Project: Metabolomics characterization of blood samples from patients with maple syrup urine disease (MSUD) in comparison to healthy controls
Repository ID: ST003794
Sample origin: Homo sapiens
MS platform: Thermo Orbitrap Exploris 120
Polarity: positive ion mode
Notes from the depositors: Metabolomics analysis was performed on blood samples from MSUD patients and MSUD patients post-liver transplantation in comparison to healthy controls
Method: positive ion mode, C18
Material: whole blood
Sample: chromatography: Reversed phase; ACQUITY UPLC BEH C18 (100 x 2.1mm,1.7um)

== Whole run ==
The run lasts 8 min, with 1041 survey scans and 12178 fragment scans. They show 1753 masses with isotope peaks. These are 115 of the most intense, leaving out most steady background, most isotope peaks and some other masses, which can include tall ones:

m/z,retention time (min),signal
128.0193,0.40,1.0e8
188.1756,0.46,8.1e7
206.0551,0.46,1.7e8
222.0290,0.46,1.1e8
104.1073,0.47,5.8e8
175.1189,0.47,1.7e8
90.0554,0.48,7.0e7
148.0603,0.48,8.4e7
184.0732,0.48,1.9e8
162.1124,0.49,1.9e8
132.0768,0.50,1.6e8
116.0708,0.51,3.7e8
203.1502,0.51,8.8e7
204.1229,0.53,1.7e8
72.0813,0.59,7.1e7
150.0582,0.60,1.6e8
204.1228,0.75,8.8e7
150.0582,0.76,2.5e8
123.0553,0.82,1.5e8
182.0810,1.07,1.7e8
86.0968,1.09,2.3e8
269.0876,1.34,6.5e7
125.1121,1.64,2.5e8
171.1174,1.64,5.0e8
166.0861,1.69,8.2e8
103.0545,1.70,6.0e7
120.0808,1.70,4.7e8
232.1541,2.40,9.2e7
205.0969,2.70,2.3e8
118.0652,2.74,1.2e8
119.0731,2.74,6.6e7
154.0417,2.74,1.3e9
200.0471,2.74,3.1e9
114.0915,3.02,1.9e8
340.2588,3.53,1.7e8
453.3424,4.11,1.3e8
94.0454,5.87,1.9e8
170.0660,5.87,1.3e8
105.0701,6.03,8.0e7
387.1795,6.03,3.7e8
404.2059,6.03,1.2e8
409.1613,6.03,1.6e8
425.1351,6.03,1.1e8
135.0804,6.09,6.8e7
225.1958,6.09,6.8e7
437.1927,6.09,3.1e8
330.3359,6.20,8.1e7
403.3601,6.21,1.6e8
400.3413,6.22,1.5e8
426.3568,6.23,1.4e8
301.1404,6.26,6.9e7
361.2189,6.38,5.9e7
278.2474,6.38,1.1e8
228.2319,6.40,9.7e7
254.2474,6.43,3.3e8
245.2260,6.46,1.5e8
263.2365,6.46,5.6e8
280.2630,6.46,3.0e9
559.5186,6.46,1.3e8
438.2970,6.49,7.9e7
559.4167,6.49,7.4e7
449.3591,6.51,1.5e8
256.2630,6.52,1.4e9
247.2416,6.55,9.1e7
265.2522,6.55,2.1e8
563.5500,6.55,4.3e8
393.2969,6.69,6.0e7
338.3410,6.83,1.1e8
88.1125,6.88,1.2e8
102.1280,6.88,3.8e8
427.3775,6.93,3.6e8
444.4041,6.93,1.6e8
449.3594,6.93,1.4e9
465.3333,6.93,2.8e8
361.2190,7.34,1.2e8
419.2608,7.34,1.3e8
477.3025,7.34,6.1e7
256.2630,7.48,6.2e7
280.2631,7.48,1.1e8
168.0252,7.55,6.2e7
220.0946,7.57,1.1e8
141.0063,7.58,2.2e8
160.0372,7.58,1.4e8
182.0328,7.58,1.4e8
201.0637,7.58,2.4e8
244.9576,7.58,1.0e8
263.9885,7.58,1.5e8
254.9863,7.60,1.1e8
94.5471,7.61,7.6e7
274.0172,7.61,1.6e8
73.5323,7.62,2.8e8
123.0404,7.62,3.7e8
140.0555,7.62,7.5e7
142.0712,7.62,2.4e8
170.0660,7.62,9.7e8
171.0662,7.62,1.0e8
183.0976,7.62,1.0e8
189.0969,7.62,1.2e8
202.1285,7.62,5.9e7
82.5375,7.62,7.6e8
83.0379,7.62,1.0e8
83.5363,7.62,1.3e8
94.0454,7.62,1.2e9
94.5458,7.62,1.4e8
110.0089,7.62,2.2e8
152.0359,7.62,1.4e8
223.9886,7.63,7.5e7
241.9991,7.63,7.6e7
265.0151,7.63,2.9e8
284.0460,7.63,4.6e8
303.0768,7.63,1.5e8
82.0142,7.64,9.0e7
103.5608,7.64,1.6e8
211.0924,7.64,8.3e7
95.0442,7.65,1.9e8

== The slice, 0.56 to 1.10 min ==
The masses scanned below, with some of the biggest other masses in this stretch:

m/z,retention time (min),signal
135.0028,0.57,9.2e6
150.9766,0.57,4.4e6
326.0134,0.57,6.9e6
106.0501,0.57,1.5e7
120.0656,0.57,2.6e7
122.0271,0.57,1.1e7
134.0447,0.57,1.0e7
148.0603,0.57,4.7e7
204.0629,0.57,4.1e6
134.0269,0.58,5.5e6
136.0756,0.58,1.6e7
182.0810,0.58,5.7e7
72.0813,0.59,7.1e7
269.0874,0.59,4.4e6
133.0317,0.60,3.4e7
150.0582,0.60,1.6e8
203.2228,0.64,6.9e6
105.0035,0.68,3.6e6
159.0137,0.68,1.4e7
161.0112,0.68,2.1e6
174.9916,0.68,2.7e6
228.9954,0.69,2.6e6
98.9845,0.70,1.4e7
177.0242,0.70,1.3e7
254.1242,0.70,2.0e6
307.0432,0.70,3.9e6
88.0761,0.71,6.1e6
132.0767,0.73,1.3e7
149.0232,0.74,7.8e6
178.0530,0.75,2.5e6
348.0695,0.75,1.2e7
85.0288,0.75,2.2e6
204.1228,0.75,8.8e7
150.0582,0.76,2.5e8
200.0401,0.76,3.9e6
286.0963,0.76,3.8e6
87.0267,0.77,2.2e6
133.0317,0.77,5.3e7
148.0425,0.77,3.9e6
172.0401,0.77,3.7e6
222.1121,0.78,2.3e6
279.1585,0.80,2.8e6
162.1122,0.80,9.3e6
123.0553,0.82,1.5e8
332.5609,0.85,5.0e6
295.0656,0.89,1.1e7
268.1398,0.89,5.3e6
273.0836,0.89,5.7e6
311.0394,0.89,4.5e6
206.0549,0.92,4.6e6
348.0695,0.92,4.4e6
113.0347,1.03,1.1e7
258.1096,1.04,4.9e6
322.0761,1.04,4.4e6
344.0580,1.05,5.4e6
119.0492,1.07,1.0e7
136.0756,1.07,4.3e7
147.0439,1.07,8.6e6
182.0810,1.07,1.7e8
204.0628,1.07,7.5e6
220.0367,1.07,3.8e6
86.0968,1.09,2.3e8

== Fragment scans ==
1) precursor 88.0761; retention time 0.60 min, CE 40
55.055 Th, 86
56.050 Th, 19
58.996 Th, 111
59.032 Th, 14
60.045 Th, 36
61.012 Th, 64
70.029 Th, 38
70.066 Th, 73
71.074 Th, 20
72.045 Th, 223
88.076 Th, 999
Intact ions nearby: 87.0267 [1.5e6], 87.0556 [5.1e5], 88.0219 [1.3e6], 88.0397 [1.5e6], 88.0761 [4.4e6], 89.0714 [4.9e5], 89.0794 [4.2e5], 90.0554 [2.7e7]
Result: Likely formula C4H9NO ([M+H]+, ion C4H10NO+).
Assigned peaks: m/z 56.050 C3H6N+ (loss of CH4O) | m/z 60.045 C2H6NO+ (loss of C2H4) | m/z 70.066 C4H8N+ (loss of H2O) | m/z 72.045 C3H6NO+ (loss of CH4) | m/z 88.076 precursor
Possible structures for C4H9NO [M+H]+ (probability): Dimethylacetamide, CC(=O)N(C)C: 23% | Isobutyramide, CC(C)C(N)=O: 15% | butanal oxime, CCCC=NO: 13% | Butyramide, CCCC(N)=O: 13% | 3,3-dimethyloxiran-2-amine, CC1(C)OC1N: 5% | other: 31%

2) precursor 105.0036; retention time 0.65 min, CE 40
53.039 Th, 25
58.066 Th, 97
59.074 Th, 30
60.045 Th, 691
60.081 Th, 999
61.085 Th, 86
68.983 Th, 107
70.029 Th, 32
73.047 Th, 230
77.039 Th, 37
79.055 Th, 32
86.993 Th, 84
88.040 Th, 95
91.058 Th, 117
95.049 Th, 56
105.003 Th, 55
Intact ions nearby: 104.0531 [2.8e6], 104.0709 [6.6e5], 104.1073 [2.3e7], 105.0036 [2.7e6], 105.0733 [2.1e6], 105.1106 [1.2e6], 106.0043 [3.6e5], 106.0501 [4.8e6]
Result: No confident formula. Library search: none. The spectrum may be mixed.

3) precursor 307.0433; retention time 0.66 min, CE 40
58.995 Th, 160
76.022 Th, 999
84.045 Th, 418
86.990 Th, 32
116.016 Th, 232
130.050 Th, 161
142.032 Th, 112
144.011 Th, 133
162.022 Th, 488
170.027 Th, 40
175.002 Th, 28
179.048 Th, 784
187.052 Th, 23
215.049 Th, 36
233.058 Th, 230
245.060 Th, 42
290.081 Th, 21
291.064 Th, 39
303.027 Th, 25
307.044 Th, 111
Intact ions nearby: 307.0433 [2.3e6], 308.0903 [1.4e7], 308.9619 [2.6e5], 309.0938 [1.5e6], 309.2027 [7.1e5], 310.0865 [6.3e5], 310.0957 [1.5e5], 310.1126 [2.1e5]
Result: The ion is C10H12KN4O5+. Another ion of the same compound would help confirm this. Some main peaks are unassigned, so the spectrum may be mixed.

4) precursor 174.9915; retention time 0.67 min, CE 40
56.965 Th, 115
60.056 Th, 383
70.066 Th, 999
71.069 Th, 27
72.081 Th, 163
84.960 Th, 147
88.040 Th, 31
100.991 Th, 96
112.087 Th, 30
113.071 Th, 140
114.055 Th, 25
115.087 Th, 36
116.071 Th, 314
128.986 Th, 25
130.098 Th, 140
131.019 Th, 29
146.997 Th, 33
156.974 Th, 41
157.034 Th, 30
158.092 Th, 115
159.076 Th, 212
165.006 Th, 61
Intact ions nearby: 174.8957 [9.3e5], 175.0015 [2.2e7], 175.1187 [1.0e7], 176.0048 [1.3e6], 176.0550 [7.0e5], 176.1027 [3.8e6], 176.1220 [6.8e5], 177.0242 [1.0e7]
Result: Reads as calcium adduct ion (CaC4H7O5+). The spectrum may be mixed.

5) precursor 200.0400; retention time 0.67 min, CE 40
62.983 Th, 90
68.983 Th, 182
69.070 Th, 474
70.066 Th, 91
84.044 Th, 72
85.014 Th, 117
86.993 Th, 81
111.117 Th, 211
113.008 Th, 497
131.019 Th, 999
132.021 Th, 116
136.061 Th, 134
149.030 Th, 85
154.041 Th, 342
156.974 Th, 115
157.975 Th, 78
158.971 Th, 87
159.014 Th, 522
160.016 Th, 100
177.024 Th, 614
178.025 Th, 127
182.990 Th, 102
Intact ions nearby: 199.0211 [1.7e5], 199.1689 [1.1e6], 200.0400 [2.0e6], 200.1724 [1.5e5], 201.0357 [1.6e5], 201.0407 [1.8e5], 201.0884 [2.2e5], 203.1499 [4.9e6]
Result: No confident formula. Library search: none.

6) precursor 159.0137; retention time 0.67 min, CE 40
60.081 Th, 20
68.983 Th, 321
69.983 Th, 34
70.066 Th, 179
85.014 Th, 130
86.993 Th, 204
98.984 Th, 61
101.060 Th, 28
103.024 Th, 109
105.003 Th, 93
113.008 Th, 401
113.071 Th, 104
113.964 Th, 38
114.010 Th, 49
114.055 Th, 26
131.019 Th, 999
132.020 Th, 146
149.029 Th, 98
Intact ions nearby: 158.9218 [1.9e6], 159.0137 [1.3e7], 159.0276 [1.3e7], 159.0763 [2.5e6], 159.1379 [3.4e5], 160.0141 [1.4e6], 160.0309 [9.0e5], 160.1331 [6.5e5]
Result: Precursor loses CO to 131.019, CH2O2 to 113.008. No confident formula. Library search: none. The spectrum may be mixed.

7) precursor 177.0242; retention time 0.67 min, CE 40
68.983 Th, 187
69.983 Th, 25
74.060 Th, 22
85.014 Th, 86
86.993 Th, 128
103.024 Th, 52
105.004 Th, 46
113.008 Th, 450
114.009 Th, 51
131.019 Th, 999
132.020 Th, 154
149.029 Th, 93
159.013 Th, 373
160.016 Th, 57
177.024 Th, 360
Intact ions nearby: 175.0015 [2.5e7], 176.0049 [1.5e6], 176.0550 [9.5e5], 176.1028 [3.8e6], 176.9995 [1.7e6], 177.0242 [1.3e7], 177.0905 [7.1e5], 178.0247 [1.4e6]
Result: Reads as magnesium adduct ion (MgC4H9O6+).

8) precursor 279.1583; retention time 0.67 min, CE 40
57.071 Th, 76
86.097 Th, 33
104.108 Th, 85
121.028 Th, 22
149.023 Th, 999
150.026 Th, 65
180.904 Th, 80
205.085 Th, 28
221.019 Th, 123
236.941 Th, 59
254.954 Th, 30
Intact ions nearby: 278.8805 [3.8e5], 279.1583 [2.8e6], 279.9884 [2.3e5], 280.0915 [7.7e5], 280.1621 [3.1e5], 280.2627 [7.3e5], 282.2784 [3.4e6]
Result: Tentatively Dibutyl phthalate, CCCCOC(=O)c1ccccc1C(=O)OCCCC or a related isomer (C16H22O4, [M+H]+). The call may need more than this one scan.
Assigned peaks: m/z 57.071 C4H9+ | m/z 149.023 C8H5O3+

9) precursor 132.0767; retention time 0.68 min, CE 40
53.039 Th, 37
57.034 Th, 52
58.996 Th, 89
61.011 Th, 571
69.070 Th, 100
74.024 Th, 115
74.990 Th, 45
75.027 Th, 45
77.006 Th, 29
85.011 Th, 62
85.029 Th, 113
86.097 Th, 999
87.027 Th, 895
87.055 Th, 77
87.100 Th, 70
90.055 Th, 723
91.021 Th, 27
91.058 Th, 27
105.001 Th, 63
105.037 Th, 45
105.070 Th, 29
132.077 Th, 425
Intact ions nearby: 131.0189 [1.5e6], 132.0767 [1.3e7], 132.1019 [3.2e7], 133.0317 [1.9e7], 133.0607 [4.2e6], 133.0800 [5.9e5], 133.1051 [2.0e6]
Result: The ion is C4H10N3O2+. Some main peaks are unassigned, so the spectrum may be mixed. The spectrum may be mixed.

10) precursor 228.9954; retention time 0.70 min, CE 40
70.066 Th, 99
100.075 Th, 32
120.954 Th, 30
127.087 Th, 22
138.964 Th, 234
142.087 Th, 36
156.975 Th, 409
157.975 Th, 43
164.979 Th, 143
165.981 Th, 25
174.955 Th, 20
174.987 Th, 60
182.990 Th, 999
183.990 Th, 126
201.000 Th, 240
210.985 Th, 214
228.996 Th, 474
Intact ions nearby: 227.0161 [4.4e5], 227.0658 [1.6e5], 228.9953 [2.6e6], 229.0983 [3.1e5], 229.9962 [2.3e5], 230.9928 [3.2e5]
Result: Ion formula probably C6H6NaO8+. Likely class: Carboxylic acids and derivatives.
Assigned peaks: m/z 138.964 C3NaO5+ (loss of C3H6O3) | m/z 156.975 C3H2NaO6+ (loss of C3H4O2) | m/z 174.987 C5H3O7+ (loss of CH3NaO) | m/z 182.990 C5H4NaO6+ (loss of CH2O2) | m/z 201.000 C5H6NaO7+ (loss of CO) | m/z 210.985 C6H4NaO7+ (loss of H2O) | m/z 228.996 precursor
Possible structures for C6H6O8 [M+Na]+ (probability): O=COC(CC(=O)O)(C(=O)O)C(=O)O (in silico): 13% | 2,3-diformyloxybutanedioic acid, O=COC(C(=O)O)C(OC=O)C(=O)O: 4% | other: 83%

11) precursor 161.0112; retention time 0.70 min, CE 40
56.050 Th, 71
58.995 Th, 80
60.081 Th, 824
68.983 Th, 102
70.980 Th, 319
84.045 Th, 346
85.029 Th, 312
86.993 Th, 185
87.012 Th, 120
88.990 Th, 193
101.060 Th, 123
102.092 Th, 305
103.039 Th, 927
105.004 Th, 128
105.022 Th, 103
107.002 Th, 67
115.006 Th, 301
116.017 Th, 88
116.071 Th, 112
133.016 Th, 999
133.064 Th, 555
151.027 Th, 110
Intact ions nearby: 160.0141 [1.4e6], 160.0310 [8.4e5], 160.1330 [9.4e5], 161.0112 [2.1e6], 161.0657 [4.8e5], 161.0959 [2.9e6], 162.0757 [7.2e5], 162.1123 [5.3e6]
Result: Ion formula probably C6H6KN2O+. Another ion of the same compound would help confirm this. Some main peaks are unassigned, so the spectrum may be mixed. The spectrum may be mixed.

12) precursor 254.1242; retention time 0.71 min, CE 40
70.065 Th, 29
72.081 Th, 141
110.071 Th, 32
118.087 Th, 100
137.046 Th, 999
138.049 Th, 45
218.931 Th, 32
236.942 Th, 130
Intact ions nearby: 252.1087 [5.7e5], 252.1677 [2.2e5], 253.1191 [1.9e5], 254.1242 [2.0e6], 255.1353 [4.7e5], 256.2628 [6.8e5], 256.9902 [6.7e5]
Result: Ion formula probably C10H16N5O3+.
Assigned peaks: m/z 72.081 C4H10N+ | m/z 118.087 C5H12NO2+ | m/z 137.046 C5H5N4O+

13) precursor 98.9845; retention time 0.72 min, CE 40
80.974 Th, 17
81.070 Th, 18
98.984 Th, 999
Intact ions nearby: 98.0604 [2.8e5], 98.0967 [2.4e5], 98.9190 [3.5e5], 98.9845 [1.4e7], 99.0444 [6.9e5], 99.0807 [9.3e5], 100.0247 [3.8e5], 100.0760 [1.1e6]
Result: The ion is H4O4P+. Possibly formed in the source.

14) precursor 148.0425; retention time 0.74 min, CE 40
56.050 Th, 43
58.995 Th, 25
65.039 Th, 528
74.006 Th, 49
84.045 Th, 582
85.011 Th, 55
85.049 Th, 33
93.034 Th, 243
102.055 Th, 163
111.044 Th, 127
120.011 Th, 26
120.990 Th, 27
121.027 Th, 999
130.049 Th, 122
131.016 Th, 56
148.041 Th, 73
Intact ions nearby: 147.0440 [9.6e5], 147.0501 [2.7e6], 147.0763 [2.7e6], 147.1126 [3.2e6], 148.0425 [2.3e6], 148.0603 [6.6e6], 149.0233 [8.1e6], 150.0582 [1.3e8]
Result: Ion formula probably C5H10NO2S+. Some main peaks are unassigned, so the spectrum may be mixed. The spectrum may be mixed.

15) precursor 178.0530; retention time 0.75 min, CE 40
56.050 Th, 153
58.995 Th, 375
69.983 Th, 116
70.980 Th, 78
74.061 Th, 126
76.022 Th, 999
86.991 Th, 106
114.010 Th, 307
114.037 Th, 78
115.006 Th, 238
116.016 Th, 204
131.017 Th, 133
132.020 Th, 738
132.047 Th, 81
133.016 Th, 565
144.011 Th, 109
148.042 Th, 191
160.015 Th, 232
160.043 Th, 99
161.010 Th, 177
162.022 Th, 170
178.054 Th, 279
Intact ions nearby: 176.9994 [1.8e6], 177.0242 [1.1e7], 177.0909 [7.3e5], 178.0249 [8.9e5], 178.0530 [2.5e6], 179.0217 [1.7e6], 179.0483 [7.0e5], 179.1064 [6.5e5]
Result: Ion formula probably C6H12NO3S+.

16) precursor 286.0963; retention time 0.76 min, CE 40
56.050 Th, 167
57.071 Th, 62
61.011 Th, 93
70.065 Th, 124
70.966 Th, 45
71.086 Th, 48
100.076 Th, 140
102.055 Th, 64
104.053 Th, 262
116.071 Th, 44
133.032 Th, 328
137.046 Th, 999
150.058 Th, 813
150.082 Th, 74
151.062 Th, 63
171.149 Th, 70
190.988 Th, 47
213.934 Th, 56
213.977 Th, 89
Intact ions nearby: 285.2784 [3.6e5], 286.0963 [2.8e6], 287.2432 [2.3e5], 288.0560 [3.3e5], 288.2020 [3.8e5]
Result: Candidate ion formulas, none certain: C10H16N5O3S+ 0.60. Top candidate: [M+H]+ of C10H15N5O3S. Under C10H16N5O3S+: assigned product ions: 150.058 C5H12NO2S+, 137.046 C5H5N4O+, 133.032 C5H9O2S+, 116.071 C5H10NO2+, 104.053 C4H10NS+, 102.055 C4H8NO2+, 100.076 C5H10NO+, 71.086 C5H11+, 70.065 C4H8N+, 61.011 C2H5S+, 57.071 C4H9+, 56.050 C3H6N+. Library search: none.

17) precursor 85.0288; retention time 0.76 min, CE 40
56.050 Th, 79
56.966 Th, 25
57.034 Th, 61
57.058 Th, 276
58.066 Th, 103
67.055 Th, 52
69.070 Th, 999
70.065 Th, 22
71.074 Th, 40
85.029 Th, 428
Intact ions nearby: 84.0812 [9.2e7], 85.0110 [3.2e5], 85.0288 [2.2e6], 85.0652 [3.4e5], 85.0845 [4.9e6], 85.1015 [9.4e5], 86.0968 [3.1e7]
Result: No confident formula. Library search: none. The spectrum may be mixed.

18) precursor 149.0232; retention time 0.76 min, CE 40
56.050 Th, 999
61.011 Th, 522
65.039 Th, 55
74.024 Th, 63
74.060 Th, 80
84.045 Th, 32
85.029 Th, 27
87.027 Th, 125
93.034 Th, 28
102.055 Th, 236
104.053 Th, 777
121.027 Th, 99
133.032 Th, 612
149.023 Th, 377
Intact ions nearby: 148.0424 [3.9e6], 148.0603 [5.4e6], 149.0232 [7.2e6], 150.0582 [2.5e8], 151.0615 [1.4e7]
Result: Ion formula probably C8H5O3+. Possibly formed in the source. Some main peaks are unassigned, so the spectrum may be mixed.

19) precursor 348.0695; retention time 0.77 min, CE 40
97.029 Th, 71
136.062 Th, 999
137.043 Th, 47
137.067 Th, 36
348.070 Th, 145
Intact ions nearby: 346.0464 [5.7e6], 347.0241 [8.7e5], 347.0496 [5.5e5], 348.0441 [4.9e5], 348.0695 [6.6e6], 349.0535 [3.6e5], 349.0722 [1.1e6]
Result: [M+H]+ of C10H14N5O7P, probably adenosine 5'-monophosphate, Nc1ncnc2c1ncn2C1OC(COP(=O)(O)O)C(O)C1O. Likely class: Purine nucleotides.
Assigned peaks: m/z 97.029 C5H5O2+ | m/z 348.070 precursor
Possible structures for C10H14N5O7P [M+H]+ (probability): adenosine 5'-monophosphate, Nc1ncnc2c1ncn2C1OC(COP(=O)(O)O)C(O)C1O: 79% | 2'-Adenylic acid, Nc1ncnc2c1ncn2C1OC(CO)C(O)C1OP(=O)(O)O: 5% | 3'-AMP, Nc1ncnc2c1ncn2C1OC(CO)C(OP(=O)(O)O)C1O: 4% | 7-(5-O-phosphono-ribofuranosyl)-7H-purin-2-amine, N=c1nc2ncn(C3OC(COP(=O)(O)O)C(O)C3O)c2c[nH]1: 3% | other: 9%

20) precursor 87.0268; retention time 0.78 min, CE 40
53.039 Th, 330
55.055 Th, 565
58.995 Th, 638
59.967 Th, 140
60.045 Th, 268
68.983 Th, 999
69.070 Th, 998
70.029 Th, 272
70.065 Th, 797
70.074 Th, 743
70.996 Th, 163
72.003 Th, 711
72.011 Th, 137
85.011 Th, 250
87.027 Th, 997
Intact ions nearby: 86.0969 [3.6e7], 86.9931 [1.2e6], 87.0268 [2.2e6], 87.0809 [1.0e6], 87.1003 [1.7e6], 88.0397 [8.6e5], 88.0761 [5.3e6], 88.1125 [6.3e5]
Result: Precursor loses C2H4 to 58.995, H2S to 53.039. By mass alone: 53.039 C4H5+. No confident formula. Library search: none. The spectrum may be mixed.

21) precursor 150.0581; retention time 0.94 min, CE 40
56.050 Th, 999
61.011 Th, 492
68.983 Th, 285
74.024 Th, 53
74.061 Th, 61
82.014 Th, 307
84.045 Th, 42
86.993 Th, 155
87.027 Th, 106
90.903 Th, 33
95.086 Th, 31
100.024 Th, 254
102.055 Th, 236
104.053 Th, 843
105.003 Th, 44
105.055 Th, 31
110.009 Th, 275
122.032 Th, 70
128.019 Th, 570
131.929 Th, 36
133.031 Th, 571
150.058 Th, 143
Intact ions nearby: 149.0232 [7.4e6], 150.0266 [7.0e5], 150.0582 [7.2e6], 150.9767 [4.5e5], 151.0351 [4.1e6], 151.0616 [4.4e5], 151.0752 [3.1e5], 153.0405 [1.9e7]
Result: Methionine, CSCCC(N)C(=O)O; C5H11NO2S, [M+H]+. No standard was run. Likely class: Carboxylic acids and derivatives.
Assigned peaks: m/z 56.050 C3H6N+ (loss of C2H6O2S) | m/z 61.011 C2H5S+ (loss of C3H7NO2) | m/z 74.024 C2H4NO2+ (loss of C3H8S) | m/z 74.061 C3H8NO+ (loss of C2H4OS) | m/z 84.045 C4H6NO+ | m/z 87.027 C4H7S+ (loss of CH5NO2) | m/z 102.055 C4H8NO2+ (loss of CH4S) | m/z 104.053 C4H10NS+ (loss of CH2O2) | m/z 133.031 C5H9O2S+ (loss of NH3) | m/z 150.058 precursor
Possible structures for C5H11NO2S [M+H]+ (probability): Methionine, CSCCC(N)C(=O)O: 91% | other: 9%

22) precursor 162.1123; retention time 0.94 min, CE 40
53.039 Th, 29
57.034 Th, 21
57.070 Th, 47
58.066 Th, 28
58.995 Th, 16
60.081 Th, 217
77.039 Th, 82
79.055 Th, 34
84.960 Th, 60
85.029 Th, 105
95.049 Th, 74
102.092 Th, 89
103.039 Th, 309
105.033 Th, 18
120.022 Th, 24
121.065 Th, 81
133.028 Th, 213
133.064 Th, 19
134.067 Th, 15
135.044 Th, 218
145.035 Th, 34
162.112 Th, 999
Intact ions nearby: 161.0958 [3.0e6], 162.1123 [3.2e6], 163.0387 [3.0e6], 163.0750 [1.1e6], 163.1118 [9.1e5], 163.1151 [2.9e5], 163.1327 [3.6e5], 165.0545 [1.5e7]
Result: The ion is C7H16NO3+. Likely class: Organonitrogen compounds.
Assigned peaks: m/z 53.039 C4H5+ | m/z 57.034 C3H5O+ | m/z 57.070 C4H9+ | m/z 58.066 C3H8N+ | m/z 60.081 C3H10N+ | m/z 77.039 C6H5+ | m/z 79.055 C6H7+ | m/z 85.029 C4H5O2+ | m/z 95.049 C6H7O+ | m/z 102.092 C5H12NO+ (loss of C2H4O2) | m/z 103.039 C4H7O3+ (loss of C3H9N) | m/z 162.112 precursor

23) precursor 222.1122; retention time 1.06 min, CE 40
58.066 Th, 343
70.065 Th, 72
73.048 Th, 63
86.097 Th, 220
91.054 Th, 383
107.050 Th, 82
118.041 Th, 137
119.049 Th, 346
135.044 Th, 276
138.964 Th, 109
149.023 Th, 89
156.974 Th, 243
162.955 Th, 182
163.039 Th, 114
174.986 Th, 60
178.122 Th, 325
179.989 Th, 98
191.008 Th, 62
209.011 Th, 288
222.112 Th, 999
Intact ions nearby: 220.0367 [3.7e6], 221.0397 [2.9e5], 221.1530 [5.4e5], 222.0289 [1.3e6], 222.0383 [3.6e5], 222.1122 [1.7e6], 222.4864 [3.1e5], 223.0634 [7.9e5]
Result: The ion is C12H16NO3+.
Assigned peaks: m/z 58.066 C3H8N+ | m/z 70.065 C4H8N+ | m/z 86.097 C5H12N+ | m/z 91.054 C7H7+ | m/z 107.050 C7H7O+ | m/z 118.041 C8H6O+• | m/z 119.049 C8H7O+ | m/z 135.044 C8H7O2+ (loss of C4H9NO) | m/z 149.023 C8H5O3+ (loss of C4H11N) | m/z 163.039 C9H7O3+ (loss of C3H9N) | m/z 178.122 C11H16NO+ (loss of CO2) | m/z 222.112 precursor
Possible structures for C12H16NO3 [M]+ (probability): C[N+](C)(C)CC(=O)c1ccc(C(=O)O)cc1 (in silico): 14% | C[N+](C)(C)C(C(=O)O)C(=O)c1ccccc1 (in silico): 3% | other: 83%

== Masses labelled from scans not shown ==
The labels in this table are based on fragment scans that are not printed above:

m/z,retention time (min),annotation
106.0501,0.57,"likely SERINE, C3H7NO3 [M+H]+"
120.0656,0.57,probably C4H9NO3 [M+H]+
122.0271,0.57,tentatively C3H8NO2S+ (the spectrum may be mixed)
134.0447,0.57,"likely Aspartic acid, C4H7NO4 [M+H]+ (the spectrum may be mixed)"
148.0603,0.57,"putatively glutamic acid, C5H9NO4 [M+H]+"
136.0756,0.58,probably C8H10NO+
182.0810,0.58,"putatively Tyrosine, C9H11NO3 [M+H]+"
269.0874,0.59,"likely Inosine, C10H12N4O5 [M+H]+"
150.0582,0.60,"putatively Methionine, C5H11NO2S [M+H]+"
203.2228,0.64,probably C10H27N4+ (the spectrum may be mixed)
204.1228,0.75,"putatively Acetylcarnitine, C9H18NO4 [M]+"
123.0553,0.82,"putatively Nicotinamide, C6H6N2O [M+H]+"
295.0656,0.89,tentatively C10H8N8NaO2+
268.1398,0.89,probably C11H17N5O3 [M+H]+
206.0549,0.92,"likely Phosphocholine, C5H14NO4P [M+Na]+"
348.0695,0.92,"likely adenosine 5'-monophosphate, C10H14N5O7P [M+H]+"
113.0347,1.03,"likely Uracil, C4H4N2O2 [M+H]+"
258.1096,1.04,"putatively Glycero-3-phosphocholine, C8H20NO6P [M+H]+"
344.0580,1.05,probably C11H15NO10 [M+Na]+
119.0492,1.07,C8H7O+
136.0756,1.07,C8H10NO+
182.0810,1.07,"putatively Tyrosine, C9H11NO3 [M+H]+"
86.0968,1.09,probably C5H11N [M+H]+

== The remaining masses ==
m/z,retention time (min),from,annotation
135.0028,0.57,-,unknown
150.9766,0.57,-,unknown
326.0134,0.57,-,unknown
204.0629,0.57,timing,probably [M+Na]+ of the molecule that gives 182.0810 (putatively Tyrosine)
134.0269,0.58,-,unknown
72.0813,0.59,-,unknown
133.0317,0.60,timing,probably [M+H-NH3]+ of the molecule that gives 150.0582 (putatively Methionine)
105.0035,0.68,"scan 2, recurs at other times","unknown (perhaps background, or a peak's tail)"
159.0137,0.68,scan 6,unknown
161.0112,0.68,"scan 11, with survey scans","probably an isotope peak of 159.0137, and not the ion that its scan alone suggests"
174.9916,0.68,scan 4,probably a calcium adduct ion
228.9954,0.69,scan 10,tentatively C6H6NaO8+
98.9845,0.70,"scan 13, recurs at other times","probably H4O4P+ (perhaps background, or a peak's tail)"
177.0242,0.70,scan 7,probably a magnesium adduct ion
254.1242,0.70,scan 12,tentatively C10H16N5O3+
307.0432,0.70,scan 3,probably C10H12KN4O5+ (the spectrum may be mixed)
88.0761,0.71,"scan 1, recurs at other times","probably C4H9NO [M+H]+ (perhaps background, or a peak's tail)"
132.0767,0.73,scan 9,probably C4H10N3O2+ (the spectrum may be mixed)
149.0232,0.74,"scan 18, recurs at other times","tentatively C8H5O3+ (the spectrum may be mixed) (perhaps background, or a peak's tail)"
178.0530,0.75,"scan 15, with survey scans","probably an isotope peak of 176.0551, and not the ion that its scan alone suggests"
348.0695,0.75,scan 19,"likely adenosine 5'-monophosphate, C10H14N5O7P [M+H]+"
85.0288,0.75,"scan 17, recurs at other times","unknown (perhaps background, or a peak's tail)"
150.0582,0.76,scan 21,"Methionine, C5H11NO2S [M+H]+"
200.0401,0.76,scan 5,unknown
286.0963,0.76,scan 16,unknown
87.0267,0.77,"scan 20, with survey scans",probably an isotope peak of 85.0288
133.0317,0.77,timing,probably [M+H-NH3]+ of the molecule that gives 150.0582 (Methionine)
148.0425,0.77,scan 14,tentatively C5H10NO2S+ (the spectrum may be mixed)
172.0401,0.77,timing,probably [M+Na]+ of the molecule that gives 150.0582 (Methionine)
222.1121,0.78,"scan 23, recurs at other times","C12H16NO3+ (perhaps background, or a peak's tail)"
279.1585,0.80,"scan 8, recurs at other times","tentatively Dibutyl phthalate or an isomer, C16H22O4 [M+H]+, usually a lab contaminant (perhaps background, or a peak's tail)"
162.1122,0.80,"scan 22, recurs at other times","C7H16NO3+ (perhaps background, or a peak's tail)"
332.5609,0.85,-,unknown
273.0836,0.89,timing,probably [M+H]+ of the molecule that gives 295.0656 (tentatively C10H8N8O2)
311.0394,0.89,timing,probably [M+K]+ of the molecule that gives 295.0656 (tentatively C10H8N8O2)
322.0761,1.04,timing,probably [M+H]+ of the molecule that gives 344.0580 (C11H15NO10)
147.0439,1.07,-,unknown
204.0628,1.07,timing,probably [M+Na]+ of the molecule that gives 182.0810 (putatively Tyrosine)
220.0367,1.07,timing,probably [M+K]+ of the molecule that gives 182.0810 (putatively Tyrosine)

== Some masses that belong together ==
- At 0.58 min, 2 masses probably come from one molecule, putatively Tyrosine (C9H11NO3): 182.0810 [M+H]+ and 204.0629 [M+Na]+.
- At 0.60 min, 2 masses probably come from one molecule, putatively Methionine (C5H11NO2S): 150.0582 [M+H]+ and 133.0317 [M+H-NH3]+.
- At 0.76 min, 3 masses probably come from one molecule, Methionine (C5H11NO2S): 150.0582 [M+H]+, 172.0401 [M+Na]+ and 133.0317 [M+H-NH3]+.
- At 0.89 min, 3 masses probably come from one molecule, C10H8N8O2: 295.0656 [M+Na]+, 273.0836 [M+H]+ and 311.0394 [M+K]+.
- At 1.05 min, 2 masses probably come from one molecule, C11H15NO10: 344.0580 [M+Na]+ and 322.0761 [M+H]+.
- At 1.07 min, 3 masses probably come from one molecule, putatively Tyrosine (C9H11NO3): 182.0810 [M+H]+, 204.0628 [M+Na]+ and 220.0367 [M+K]+.